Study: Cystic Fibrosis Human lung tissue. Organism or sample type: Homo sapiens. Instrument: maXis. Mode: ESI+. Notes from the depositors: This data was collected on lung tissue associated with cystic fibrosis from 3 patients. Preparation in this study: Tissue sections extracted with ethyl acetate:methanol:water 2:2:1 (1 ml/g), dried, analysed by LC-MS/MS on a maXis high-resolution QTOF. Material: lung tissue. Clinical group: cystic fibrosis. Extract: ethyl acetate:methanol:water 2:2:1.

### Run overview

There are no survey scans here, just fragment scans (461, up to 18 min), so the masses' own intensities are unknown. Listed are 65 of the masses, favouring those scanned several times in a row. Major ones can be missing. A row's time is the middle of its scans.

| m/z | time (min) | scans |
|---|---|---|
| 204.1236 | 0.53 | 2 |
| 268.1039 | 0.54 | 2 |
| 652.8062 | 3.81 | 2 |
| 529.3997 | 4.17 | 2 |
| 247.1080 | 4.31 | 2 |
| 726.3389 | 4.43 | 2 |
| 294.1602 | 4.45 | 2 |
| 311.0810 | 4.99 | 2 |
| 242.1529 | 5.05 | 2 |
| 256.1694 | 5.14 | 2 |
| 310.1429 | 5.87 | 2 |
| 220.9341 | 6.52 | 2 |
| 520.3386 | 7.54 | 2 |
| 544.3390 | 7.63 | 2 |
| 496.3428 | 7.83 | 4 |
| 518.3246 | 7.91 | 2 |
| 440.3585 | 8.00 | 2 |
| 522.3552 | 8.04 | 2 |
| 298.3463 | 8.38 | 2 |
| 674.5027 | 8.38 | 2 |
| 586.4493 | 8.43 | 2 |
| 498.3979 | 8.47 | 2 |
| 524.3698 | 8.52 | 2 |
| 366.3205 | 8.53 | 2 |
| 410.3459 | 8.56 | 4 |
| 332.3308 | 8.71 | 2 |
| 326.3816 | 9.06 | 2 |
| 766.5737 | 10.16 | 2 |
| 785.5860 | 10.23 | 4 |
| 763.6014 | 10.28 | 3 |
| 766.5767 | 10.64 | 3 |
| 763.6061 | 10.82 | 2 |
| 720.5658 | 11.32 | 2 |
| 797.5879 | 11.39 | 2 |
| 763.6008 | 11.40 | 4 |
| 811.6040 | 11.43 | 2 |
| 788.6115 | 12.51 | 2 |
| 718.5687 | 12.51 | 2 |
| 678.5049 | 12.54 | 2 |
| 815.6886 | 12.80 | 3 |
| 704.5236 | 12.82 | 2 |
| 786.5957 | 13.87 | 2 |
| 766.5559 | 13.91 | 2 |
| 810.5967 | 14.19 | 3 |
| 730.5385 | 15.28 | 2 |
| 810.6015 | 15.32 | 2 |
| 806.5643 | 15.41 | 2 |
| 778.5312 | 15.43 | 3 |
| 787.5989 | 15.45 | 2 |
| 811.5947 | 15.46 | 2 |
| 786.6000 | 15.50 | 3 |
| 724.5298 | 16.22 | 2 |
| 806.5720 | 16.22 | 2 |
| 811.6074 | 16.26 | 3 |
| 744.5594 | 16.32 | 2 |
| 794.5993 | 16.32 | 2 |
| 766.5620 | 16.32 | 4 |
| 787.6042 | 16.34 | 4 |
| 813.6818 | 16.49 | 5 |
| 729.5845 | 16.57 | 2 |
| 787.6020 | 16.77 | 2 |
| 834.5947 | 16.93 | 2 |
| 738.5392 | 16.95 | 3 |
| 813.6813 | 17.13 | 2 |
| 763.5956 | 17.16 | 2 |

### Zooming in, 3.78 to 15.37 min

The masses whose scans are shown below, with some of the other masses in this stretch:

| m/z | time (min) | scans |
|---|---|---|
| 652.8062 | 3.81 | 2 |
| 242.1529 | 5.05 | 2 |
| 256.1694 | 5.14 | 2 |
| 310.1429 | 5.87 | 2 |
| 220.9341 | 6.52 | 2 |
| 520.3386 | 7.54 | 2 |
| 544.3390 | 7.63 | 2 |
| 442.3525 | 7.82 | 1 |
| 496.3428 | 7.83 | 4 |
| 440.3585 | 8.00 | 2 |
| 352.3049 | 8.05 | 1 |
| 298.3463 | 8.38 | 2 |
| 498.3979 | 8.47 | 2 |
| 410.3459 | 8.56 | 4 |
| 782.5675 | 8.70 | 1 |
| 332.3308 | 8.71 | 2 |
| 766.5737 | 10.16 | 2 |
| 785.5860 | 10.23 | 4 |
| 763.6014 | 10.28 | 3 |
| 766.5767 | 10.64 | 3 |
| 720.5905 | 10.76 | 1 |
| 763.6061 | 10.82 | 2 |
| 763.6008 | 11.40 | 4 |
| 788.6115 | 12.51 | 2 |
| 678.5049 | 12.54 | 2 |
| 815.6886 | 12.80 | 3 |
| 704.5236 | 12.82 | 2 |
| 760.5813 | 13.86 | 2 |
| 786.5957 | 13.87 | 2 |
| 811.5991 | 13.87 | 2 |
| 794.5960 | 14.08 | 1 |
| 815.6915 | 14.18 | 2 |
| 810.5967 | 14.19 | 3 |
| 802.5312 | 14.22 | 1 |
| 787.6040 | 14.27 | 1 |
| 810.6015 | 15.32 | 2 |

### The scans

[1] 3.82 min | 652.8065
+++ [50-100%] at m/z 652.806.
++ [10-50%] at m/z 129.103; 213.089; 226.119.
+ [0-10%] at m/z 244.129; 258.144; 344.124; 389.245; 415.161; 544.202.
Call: Fragments with one fitting formula: 129.103 C6H13N2O+.

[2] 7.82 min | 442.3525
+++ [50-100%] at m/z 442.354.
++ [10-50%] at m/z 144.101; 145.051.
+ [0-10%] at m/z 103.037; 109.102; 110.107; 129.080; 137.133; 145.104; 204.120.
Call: Ion C25H48NO5+, likely [M+H]+ of C25H47NO5; structure open.
Peaks:
109.102 = C8H13+
137.133 = C10H17+
144.101 = C7H14NO2+
442.354 = C25H48NO5+ (precursor)

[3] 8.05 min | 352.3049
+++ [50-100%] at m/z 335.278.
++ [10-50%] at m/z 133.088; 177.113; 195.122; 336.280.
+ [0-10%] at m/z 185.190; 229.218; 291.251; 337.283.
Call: Ion C18H42NO5+, likely [M+NH4]+ of C18H38O5; structure open. Class: Organooxygen compounds.
Ranked candidates for C18H38O5 [M+NH4]+:
2-[2-[2-(2-decoxyethoxy)ethoxy]ethoxy]ethanol, CCCCCCCCCCOCCOCCOCCOCCO, p=0.49
2-[2-[2-[2-(8-methylnonoxy)ethoxy]ethoxy]ethoxy]ethanol, CC(C)CCCCCCCOCCOCCOCCOCCO, p=0.04
other, p=0.47
Peaks:
185.190 = C12H25O+
195.122 = C8H19O5+
291.251 = C16H35O4+ (loss of C2H7NO)
335.278 = C18H39O5+ (loss of NH3)

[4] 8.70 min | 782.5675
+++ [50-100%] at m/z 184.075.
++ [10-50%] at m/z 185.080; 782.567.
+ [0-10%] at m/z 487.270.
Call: Ion C44H81NO8P+, likely [M+H]+ of C44H80NO8P; structure open. Class: Glycerophospholipids.

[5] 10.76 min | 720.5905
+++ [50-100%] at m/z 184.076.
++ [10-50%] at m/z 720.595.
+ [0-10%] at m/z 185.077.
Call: Probably PC O-32:0, C40H82NO7P, as [M+H]+.

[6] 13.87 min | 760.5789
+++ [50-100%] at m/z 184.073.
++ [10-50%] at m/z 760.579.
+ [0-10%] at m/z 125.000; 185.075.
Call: Ion C42H83NO8P+, likely [M+H]+ of C42H82NO8P; structure open. Class: Glycerophospholipids. This scan alone may not settle the call.

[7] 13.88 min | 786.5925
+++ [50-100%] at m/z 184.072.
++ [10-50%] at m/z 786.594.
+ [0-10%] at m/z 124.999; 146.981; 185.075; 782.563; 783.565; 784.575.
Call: Ion formula probably C44H85NO8P+. Class: Glycerophospholipids. This scan alone may not settle the call.

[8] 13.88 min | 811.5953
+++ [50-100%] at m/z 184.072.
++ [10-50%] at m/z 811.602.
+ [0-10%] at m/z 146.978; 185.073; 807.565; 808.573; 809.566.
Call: Ion formula probably C45H84N2O8P+. Another ion of the same compound would help confirm this.

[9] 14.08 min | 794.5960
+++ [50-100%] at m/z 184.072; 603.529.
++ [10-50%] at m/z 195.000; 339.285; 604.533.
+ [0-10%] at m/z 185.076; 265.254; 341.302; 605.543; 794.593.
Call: Tentatively the lipid PC O-36:2 (C44H86NO7P, [M+Na]+). Another ion of the same compound would help confirm this.
Peaks:
265.254 = C18H33O+

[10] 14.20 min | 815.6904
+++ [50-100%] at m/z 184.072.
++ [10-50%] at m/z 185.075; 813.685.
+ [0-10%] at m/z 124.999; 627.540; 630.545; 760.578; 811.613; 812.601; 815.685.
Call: Tentatively the lipid SM 42:2;O2 (C47H93N2O6P, [M+H]+). What was isolated is the M+2 isotope of that ion.

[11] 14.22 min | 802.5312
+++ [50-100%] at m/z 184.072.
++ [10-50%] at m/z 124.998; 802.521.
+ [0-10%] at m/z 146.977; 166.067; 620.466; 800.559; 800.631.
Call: Ion formula probably C44H78NNaO8P+. Class: Glycerophospholipids.
Peaks:
166.067 = C12H8N+

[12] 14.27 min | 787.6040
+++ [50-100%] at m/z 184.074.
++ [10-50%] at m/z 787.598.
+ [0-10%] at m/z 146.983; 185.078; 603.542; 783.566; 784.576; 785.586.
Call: The ion is C44H85NO8P+. Class: Glycerophospholipids. What was isolated is the M+1 isotope of that ion.

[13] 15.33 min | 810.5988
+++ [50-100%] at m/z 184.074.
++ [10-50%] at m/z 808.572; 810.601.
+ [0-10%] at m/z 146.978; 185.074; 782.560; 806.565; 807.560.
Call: Ion C46H85NO8P+, likely [M+H]+ of C46H84NO8P; structure open. Class: Glycerophospholipids. This scan alone may not settle the call.

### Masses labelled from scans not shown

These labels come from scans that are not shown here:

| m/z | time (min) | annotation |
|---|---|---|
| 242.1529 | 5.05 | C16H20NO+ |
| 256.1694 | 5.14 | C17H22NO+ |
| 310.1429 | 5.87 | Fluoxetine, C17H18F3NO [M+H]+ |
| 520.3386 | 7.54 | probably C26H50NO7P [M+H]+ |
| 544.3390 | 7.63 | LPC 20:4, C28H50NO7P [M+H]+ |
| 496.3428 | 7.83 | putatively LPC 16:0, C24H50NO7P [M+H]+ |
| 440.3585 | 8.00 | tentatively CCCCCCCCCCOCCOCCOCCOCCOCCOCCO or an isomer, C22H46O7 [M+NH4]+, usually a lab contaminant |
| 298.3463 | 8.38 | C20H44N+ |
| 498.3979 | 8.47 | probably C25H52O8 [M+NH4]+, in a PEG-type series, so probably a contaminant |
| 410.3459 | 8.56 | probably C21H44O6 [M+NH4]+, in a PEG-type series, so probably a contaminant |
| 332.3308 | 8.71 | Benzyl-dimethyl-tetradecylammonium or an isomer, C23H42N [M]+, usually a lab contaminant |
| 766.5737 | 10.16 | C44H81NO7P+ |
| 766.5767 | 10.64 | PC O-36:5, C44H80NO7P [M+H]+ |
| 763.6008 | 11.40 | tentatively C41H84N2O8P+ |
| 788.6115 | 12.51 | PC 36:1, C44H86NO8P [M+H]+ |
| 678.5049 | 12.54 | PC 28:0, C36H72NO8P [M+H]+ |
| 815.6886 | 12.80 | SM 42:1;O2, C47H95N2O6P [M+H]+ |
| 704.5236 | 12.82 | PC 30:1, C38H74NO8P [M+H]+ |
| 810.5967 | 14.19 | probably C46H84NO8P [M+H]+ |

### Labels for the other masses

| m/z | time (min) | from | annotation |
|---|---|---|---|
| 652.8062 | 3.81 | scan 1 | unlabelled |
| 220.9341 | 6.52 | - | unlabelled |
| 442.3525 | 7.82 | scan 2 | probably C25H47NO5 [M+H]+ |
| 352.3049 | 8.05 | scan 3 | probably C18H38O5 [M+NH4]+ |
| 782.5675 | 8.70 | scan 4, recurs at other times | probably C44H80NO8P [M+H]+ (perhaps background, or a peak's tail) |
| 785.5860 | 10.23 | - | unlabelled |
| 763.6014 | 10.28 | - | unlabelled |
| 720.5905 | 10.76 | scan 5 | likely PC O-32:0, C40H82NO7P [M+H]+ |
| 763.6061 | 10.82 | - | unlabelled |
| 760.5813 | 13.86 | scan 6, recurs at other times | probably C42H82NO8P [M+H]+ (perhaps background, or a peak's tail) |
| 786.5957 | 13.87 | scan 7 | tentatively C44H85NO8P+ |
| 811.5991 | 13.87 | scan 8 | tentatively C45H84N2O8P+ |
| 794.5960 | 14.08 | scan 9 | tentatively PC O-36:2, C44H86NO7P [M+Na]+ |
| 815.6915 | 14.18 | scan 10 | perhaps an isotope peak of C47H94N2O6P+ |
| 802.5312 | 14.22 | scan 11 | tentatively C44H78NNaO8P+ |
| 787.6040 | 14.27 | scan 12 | perhaps an isotope peak of C44H85NO8P+ |
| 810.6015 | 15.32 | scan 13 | probably C46H84NO8P [M+H]+ |